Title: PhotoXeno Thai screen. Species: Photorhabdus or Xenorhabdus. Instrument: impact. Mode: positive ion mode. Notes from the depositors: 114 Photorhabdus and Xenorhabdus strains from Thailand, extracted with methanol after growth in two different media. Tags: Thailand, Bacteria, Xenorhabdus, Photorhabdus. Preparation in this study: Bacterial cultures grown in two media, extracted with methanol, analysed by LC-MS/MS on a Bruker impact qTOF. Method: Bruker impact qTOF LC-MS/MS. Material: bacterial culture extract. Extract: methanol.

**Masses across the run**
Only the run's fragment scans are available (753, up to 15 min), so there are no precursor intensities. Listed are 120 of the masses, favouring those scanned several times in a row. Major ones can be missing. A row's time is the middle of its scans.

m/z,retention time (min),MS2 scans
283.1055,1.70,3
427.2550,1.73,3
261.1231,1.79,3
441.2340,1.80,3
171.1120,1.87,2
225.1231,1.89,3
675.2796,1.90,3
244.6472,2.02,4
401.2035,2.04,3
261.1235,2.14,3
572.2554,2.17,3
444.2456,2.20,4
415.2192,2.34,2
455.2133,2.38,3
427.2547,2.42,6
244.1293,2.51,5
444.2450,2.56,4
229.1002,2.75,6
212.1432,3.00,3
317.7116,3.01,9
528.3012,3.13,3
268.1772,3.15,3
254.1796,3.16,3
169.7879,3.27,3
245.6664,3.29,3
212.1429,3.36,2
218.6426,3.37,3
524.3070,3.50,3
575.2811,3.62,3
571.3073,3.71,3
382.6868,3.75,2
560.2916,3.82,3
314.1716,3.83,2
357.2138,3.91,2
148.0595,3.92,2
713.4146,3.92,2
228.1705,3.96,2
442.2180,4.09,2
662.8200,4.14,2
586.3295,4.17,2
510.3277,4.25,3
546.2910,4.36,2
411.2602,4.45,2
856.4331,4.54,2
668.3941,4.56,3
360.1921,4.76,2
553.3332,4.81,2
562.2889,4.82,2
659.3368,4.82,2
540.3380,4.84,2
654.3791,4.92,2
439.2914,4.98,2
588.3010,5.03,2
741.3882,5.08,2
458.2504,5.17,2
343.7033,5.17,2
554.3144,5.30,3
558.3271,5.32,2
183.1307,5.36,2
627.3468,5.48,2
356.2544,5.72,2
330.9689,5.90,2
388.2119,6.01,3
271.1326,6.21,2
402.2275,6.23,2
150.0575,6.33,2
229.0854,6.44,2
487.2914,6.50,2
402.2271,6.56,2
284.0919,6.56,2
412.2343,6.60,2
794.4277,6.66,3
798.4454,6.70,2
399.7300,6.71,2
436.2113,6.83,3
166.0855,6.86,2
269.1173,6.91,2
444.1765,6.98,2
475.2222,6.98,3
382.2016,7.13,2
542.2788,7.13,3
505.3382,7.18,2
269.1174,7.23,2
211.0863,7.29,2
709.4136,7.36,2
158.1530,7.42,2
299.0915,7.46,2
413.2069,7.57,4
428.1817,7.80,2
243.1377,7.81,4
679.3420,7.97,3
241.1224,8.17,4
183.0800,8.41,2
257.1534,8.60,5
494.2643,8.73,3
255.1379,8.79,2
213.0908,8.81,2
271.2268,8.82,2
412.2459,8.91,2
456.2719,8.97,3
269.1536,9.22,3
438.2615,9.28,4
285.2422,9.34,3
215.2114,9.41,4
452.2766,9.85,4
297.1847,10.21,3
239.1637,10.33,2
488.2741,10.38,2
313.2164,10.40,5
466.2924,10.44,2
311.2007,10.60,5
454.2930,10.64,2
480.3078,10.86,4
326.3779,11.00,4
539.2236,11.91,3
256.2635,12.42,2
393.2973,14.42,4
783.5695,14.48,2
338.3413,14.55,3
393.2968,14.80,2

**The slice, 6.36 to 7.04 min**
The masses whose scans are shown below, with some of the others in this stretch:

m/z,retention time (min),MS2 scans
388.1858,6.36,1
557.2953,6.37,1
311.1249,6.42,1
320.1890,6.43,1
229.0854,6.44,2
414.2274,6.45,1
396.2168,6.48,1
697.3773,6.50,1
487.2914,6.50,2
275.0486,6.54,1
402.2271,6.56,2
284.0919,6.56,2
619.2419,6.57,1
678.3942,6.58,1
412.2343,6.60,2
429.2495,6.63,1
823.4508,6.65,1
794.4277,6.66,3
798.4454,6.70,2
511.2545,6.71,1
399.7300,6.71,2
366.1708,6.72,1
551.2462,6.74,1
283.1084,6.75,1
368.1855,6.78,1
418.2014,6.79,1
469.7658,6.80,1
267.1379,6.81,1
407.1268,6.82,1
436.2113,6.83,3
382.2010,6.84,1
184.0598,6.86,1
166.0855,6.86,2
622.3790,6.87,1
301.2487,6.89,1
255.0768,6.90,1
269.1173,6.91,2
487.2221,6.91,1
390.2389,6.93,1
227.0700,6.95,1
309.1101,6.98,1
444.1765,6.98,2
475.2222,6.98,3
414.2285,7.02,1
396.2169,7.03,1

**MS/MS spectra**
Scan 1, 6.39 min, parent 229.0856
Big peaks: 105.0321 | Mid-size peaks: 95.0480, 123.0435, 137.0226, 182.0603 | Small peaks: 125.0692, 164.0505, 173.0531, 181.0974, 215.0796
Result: Likely formula C14H12O3 ([M+H]+, ion C14H13O3+). Estimated probability 0.90.
Fragment ions:
  95.0480 = C6H7O+
  105.0321 = C7H5O+
  123.0435 = C7H7O2+
  137.0226 = C7H5O3+ (loss of C7H8)
Ranked candidates for C14H12O3 [M+H]+:
  0.33 Benzilic acid, O=C(O)C(O)(c1ccccc1)c1ccccc1
  0.05 2-Methoxyphenyl benzoate, COc1ccccc1OC(=O)c1ccccc1
  0.62 none of these

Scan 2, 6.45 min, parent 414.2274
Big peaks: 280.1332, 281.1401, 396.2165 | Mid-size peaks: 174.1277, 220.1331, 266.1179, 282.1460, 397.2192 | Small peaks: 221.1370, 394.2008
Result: Formula candidates: C24H32NO5+ 0.66; C21H36NO5S+ 0.33. If right, neutral C24H31NO5, [M+H]+. Assuming C24H32NO5+: fragments: 396.2165 C24H30NO4+, 280.1332 C18H18NO2+, 266.1179 C17H16NO2+, 220.1331 C13H18NO2+, 174.1277 C12H16N+. Mass differences fit H2O to 396.2165.

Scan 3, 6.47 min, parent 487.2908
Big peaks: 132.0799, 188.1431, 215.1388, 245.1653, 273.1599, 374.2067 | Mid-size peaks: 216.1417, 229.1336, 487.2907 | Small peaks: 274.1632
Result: Likely formula C26H38N4O5 ([M+H]+, ion C26H39N4O5+). Estimated probability 0.77.
Fragment ions:
  132.0799 = C9H10N+
  188.1431 = C13H18N+
  215.1388 = C10H19N2O3+
  229.1336 = C14H17N2O+
  245.1653 = C15H21N2O+
  273.1599 = C16H21N2O2+
  487.2907 = precursor

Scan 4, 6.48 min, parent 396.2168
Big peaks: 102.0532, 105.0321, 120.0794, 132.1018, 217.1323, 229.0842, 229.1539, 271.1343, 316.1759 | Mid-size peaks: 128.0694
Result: Fragments with one fitting formula: 102.0532 C4H8NO2+.

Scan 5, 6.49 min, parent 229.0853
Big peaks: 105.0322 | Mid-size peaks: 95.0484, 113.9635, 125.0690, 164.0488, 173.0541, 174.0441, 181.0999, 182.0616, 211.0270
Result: Ion formula probably C14H13O3+. Some main peaks are unassigned, so the spectrum may be mixed.

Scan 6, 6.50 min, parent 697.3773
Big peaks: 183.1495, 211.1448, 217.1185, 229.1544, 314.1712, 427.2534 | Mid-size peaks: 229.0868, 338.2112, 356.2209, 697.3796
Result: Unassigned.

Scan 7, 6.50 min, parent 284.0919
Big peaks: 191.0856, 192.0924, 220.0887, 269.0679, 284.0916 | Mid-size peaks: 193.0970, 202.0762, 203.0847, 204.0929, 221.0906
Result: Reads as calcium adduct ion (CaC12H20O5+). Estimated probability 0.67.

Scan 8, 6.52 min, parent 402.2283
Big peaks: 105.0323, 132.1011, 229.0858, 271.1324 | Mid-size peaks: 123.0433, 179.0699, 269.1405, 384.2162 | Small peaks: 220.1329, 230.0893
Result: Formula candidates: C20H36NO5S+ 0.72. If right, neutral C20H35NO5S, [M+H]+. Assuming C20H36NO5S+: assigned product ions: 384.2162 C20H34NO4S+, 271.1324 C14H23O3S+, 269.1405 C11H25O5S+, 229.0858 C11H17O3S+, 179.0699 C10H11O3+, 132.1011 C6H14NO2+, 123.0433 C7H7O2+, 105.0323 C7H5O+. Mass differences fit H2O to 384.2162.

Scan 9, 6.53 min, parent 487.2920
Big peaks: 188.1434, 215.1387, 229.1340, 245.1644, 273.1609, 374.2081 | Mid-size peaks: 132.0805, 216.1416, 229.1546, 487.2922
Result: Likely formula C26H38N4O5 ([M+H]+, ion C26H39N4O5+). Estimated probability 0.75.
Fragment ions:
  132.0805 = C9H10N+
  188.1434 = C13H18N+
  215.1387 = C10H19N2O3+
  229.1340 = C14H17N2O+
  245.1644 = C15H21N2O+
  273.1609 = C16H21N2O2+
  487.2922 = precursor

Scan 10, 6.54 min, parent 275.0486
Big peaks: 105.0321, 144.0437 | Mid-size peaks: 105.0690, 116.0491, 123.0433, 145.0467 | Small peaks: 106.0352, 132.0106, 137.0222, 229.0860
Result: Likely formula C13H10N2O3S ([M+H]+, ion C13H11N2O3S+). This scan alone may not settle the call. Estimated probability 0.85.
Fragment ions:
  105.0321 = C7H5O+
  116.0491 = C8H6N+
  123.0433 = C7H7O2+
  132.0106 = C4H6NO2S+
  137.0222 = C7H5O3+
  144.0437 = C9H6NO+
Ranked candidates for C13H10N2O3S [M+H]+:
  0.12 Indolokine A4, O=C(C1=NC(C(=O)O)CS1)c1c[nH]c2ccccc12
  0.88 none of these

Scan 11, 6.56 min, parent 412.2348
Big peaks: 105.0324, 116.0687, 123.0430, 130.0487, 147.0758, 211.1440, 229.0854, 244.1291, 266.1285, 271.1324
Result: Fragments with one fitting formula: 116.0687 C5H10NO2+.

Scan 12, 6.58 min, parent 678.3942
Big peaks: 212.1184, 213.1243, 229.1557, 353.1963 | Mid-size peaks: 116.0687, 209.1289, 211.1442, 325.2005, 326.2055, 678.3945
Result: Fragments with one fitting formula: 116.0687 C5H10NO2+.

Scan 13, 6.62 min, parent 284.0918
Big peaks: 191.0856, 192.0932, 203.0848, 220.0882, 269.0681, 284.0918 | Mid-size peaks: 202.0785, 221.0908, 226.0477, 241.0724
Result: Reads as calcium adduct ion (CaC12H20O5+). Estimated probability 0.67.

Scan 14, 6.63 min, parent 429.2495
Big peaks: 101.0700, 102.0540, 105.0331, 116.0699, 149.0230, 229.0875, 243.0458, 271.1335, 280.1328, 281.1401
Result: Likely formula C23H32N4O4 ([M+H]+, ion C23H33N4O4+). This scan alone may not settle the call. Estimated probability 0.73.
Fragment ions:
  101.0700 = C4H9N2O+
  102.0540 = C4H8NO2+
  105.0331 = C7H5O+
  116.0699 = C5H10NO2+
  149.0230 = C8H5O3+
  280.1328 = C18H18NO2+
  281.1401 = C16H17N4O+

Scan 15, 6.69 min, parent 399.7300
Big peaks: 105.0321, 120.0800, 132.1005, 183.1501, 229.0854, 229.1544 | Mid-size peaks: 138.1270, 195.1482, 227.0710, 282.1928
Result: Unassigned.

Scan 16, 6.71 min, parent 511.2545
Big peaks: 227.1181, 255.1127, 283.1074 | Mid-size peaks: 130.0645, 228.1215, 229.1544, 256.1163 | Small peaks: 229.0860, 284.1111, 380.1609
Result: Likely formula C27H34N4O6 ([M+H]+, ion C27H35N4O6+). Estimated probability 0.95.
Fragment ions:
  130.0645 = C9H8N+
  227.1181 = C14H15N2O+
  229.1544 = C11H21N2O3+
  283.1074 = C16H15N2O3+

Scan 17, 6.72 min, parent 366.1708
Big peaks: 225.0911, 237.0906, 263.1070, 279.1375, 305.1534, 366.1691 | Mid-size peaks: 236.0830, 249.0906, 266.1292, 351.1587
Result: Reads as metal adduct ion. Estimated probability 0.57.

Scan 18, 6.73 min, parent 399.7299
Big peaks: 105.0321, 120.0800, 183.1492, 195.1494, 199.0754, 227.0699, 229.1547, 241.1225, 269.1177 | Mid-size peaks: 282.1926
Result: No annotation.

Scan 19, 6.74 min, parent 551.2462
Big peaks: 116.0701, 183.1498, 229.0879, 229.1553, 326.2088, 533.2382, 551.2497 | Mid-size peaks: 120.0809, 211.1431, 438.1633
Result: Formula candidates: C29H35N4O7+ 0.18. Mass differences fit H2O to 533.2382. Fragments with one fitting formula: 116.0701 C5H10NO2+.

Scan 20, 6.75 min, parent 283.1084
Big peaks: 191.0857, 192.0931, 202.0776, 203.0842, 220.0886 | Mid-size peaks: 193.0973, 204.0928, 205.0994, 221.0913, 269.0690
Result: Reads as calcium adduct ion (CaC12H21NO4+). Estimated probability 0.74.

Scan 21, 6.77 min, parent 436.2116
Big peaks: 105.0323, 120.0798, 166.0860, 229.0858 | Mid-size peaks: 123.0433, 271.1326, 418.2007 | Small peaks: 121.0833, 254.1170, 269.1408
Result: Formula candidates: C26H30NO5+ 0.86. Assuming C26H30NO5+: assigned ions: 418.2007 C26H28NO4+, 271.1326 C17H19O3+, 254.1170 C16H16NO2+, 229.0858 C14H13O3+, 166.0860 C9H12NO2+, 123.0433 C7H7O2+, 105.0323 C7H5O+. Mass differences fit H2O to 418.2007.

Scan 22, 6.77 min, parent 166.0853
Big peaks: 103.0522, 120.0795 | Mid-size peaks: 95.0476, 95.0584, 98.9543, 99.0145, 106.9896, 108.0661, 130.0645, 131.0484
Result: Likely formula C9H11NO2 ([M+H]+, ion C9H12NO2+). Estimated probability 0.94.
Fragment ions:
  95.0476 = C6H7O+ (loss of C3H5NO)
  103.0522 = C8H7+ (loss of CH5NO2)
  130.0645 = C9H8N+ (loss of 2 H2O)
  131.0484 = C9H7O+ (loss of H2O + NH3)

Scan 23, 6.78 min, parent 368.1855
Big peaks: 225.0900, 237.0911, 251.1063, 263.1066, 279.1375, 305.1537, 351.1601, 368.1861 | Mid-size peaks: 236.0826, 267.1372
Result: Formula candidates: C22H26NO4+ 0.58. Assuming C22H26NO4+: peaks explained: 351.1601 C22H23O4+, 305.1537 C21H21O2+, 279.1375 C19H19O2+, 267.1372 C18H19O2+, 263.1066 C18H15O2+, 251.1063 C17H15O2+, 237.0911 C16H13O2+, 225.0900 C15H13O2+. Mass differences fit NH3 to 351.1601.

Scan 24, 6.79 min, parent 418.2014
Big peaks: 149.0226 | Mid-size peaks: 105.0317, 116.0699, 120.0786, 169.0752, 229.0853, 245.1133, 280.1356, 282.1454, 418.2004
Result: Fragments with one fitting formula: 116.0699 C5H10NO2+.

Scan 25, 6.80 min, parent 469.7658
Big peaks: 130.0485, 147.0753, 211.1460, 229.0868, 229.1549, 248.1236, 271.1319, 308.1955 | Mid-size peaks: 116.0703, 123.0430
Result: Fragments with one fitting formula: 116.0703 C5H10NO2+.

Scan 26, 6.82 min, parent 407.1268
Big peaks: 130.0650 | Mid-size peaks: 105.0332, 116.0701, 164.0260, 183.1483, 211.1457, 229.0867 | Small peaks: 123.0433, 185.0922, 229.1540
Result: Formula candidates: C15H23N2O11+ 0.15. Fragments with one fitting formula: 116.0701 C5H10NO2+.

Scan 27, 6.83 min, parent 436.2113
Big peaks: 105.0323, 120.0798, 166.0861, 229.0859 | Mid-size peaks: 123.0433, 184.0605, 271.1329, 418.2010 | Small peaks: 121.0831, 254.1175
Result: Formula candidates: C26H30NO5+ 0.85. Assuming C26H30NO5+: peaks explained: 418.2010 C26H28NO4+, 271.1329 C17H19O3+, 254.1175 C16H16NO2+, 229.0859 C14H13O3+, 184.0605 C8H10NO4+, 166.0861 C9H12NO2+, 123.0433 C7H7O2+, 105.0323 C7H5O+. Mass differences fit H2O to 418.2010.

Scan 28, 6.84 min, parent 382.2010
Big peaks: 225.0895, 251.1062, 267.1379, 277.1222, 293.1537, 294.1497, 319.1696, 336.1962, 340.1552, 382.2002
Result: Formula candidates: C23H28NO4+ 0.54. Assuming C23H28NO4+: assigned ions: 340.1552 C20H22NO4+, 336.1962 C22H26NO2+, 319.1696 C22H23O2+, 294.1497 C19H20NO2+, 293.1537 C20H21O2+, 277.1222 C19H17O2+, 267.1379 C18H19O2+, 251.1062 C17H15O2+, 225.0895 C15H13O2+. Mass differences fit C3H6 to 340.1552, CH2O2 to 336.1962.

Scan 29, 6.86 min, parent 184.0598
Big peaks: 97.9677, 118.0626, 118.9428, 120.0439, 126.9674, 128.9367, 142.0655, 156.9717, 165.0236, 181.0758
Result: Mass differences fit CH2O2 + H2O to 120.0439.

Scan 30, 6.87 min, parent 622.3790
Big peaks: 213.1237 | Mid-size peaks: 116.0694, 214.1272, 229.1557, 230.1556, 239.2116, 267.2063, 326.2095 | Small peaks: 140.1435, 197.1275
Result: Fragments with one fitting formula: 140.1435 C9H18N+, 116.0694 C5H10NO2+.

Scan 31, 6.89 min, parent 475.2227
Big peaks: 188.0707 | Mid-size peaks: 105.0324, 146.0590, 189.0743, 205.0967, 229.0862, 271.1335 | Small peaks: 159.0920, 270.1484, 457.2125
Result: Formula candidates: C25H35N2O5S+ 0.15; C28H31N2O5+ 0.08.

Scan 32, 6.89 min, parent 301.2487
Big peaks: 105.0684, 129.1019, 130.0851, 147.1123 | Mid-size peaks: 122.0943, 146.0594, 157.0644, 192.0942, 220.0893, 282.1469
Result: Tentatively Lys-C10:0, CCCCCCCCCC(=O)NC(CCCCN)C(=O)O or a related isomer (C16H32N2O3, [M+H]+). This scan alone may not settle the call. Estimated probability 0.64.
Fragment ions:
  105.0684 = C8H9+
  122.0943 = C8H12N+
  129.1019 = C6H13N2O+
  130.0851 = C6H12NO2+
  147.1123 = C6H15N2O2+
Ranked candidates for C16H32N2O3 [M+H]+:
  0.48 Lys-C10:0, CCCCCCCCCC(=O)NC(CCCCN)C(=O)O
  0.52 none of these

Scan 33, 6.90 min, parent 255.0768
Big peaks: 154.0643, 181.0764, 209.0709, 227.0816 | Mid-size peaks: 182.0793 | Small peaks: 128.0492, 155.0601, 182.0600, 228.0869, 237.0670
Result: Likely formula C14H10N2O3 ([M+H]+, ion C14H11N2O3+). Estimated probability 0.94.
Fragment ions:
  128.0492 = C9H6N+
  154.0643 = C11H8N+
  155.0601 = C10H7N2+
  181.0764 = C12H9N2+ (loss of C2H2O3)
  182.0600 = C12H8NO+ (loss of C2H3NO2)
  209.0709 = C13H9N2O+ (loss of CH2O2)
  227.0816 = C13H11N2O2+ (loss of CO)
  237.0670 = C14H9N2O2+ (loss of H2O)
Ranked candidates for C14H10N2O3 [M+H]+:
  0.15 9H-Pyrido(3,4-b)indole-3-carboxylic acid, 1-acetyl-, CC(=O)c1nc(C(=O)O)cc2c1[nH]c1ccccc12
  0.10 O=C(O)c1cc2c([nH]c3ccccc32)c(C=CO)n1 (in silico)
  0.75 none of these

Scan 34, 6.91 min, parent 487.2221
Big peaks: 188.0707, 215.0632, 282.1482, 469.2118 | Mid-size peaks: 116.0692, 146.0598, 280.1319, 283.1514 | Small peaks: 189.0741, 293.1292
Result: Formula candidates: C26H35N2O5S+ 0.30; C29H31N2O5+ 0.13. Mass differences fit H2O to 469.2118. Fragments with one fitting formula: 116.0692 C5H10NO2+.

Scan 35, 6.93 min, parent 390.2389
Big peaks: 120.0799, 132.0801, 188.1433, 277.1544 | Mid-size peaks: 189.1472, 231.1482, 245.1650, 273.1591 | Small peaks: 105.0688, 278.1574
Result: Ion formula probably C21H32N3O4+. Estimated probability 0.78.
Fragment ions:
  105.0688 = C8H9+
  132.0801 = C9H10N+
  188.1433 = C13H18N+
  231.1482 = C14H19N2O+
  245.1650 = C15H21N2O+
  273.1591 = C16H21N2O2+

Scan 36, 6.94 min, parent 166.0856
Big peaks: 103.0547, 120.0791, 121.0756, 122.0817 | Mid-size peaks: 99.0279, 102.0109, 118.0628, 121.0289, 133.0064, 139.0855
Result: Likely formula C9H11NO2 ([M+H]+, ion C9H12NO2+). Some main peaks are unassigned, so the spectrum may be mixed.

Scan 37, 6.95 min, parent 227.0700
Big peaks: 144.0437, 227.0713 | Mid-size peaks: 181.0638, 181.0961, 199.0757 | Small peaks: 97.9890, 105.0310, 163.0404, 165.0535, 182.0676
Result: Mass differences fit CO to 199.0757, CH2O2 to 181.0638.

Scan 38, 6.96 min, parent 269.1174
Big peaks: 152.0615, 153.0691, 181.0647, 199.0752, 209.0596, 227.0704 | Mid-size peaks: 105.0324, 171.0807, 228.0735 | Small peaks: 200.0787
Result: Ion formula probably C17H17O3+. Estimated probability 0.61.
Fragment ions:
  105.0324 = C7H5O+
  153.0691 = C12H9+
  171.0807 = C12H11O+ (loss of C5H6O2)
  181.0647 = C13H9O+ (loss of C4H8O2)
  199.0752 = C13H11O2+ (loss of C4H6O)
  209.0596 = C14H9O2+ (loss of C3H8O)
  227.0704 = C14H11O3+ (loss of C3H6)

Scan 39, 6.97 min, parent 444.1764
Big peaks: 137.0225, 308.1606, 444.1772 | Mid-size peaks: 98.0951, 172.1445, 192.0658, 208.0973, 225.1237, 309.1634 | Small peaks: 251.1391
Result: Likely Photobactin, CC1OC(c2cccc(O)c2O)=NC1C(=O)NCCCCNC(=O)c1cccc(O)c1O (C22H25N3O7, [M+H]+). Estimated probability 0.76.
Fragment ions:
  98.0951 = C6H12N+
  137.0225 = C7H5O3+
  172.1445 = C8H18N3O+
  192.0658 = C10H10NO3+
  208.0973 = C11H14NO3+
  444.1772 = precursor
Ranked candidates for C22H25N3O7 [M+H]+:
  0.76 Photobactin, CC1OC(c2cccc(O)c2O)=NC1C(=O)NCCCCNC(=O)c1cccc(O)c1O
  0.24 none of these

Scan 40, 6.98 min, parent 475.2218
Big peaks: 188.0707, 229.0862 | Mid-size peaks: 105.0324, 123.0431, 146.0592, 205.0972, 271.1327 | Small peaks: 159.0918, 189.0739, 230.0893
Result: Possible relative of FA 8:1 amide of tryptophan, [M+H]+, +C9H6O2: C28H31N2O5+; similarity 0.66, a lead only. Formula candidates: C28H31N2O5+ 0.13.

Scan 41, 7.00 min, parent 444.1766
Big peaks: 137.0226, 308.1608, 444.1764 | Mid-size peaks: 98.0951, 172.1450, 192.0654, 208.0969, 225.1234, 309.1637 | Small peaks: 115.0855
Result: Likely Photobactin, CC1OC(c2cccc(O)c2O)=NC1C(=O)NCCCCNC(=O)c1cccc(O)c1O (C22H25N3O7, [M+H]+). Estimated probability 0.76.
Fragment ions:
  98.0951 = C6H12N+
  115.0855 = C5H11N2O+
  137.0226 = C7H5O3+
  192.0654 = C10H10NO3+
  208.0969 = C11H14NO3+
  444.1764 = precursor
Ranked candidates for C22H25N3O7 [M+H]+:
  0.76 Photobactin, CC1OC(c2cccc(O)c2O)=NC1C(=O)NCCCCNC(=O)c1cccc(O)c1O
  0.24 none of these

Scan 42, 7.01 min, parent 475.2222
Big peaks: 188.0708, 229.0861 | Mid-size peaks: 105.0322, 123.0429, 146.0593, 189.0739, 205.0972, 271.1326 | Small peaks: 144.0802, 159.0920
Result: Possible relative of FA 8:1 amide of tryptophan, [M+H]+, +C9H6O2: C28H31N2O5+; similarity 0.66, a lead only.

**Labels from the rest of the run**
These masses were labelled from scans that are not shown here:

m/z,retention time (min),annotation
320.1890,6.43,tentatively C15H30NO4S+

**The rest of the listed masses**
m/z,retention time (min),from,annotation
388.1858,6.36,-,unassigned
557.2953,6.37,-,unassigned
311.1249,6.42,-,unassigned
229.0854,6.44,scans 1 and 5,probably C14H12O3 [M+H]+
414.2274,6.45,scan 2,unassigned
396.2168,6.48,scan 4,unassigned
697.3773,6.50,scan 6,unassigned
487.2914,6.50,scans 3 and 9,probably C26H38N4O5 [M+H]+
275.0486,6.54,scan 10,probably C13H10N2O3S [M+H]+
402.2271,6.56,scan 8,unassigned
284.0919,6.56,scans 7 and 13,probably a calcium adduct ion
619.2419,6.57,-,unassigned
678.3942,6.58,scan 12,unassigned
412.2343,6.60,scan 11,unassigned
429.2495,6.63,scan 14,probably C23H32N4O4 [M+H]+
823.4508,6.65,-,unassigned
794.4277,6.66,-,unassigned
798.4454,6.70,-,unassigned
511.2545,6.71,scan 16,probably C27H34N4O6 [M+H]+
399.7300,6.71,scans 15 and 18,unassigned
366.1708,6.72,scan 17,probably a metal adduct ion
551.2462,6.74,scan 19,unassigned
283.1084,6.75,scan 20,probably a calcium adduct ion
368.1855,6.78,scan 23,unassigned
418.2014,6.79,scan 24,unassigned
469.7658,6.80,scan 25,unassigned
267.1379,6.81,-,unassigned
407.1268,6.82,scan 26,unassigned
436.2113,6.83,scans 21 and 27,unassigned
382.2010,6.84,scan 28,unassigned
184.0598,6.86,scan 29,unassigned
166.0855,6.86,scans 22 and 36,probably C9H11NO2 [M+H]+
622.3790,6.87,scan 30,unassigned
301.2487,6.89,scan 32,"tentatively Lys-C10:0 or an isomer, C16H32N2O3 [M+H]+"
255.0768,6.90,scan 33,probably C14H10N2O3 [M+H]+
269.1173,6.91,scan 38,tentatively C17H17O3+
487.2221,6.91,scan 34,unassigned
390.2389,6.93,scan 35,tentatively C21H32N3O4+
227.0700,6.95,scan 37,unassigned
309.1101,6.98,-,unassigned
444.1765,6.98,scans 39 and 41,"likely Photobactin, C22H25N3O7 [M+H]+"
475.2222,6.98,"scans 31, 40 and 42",unassigned
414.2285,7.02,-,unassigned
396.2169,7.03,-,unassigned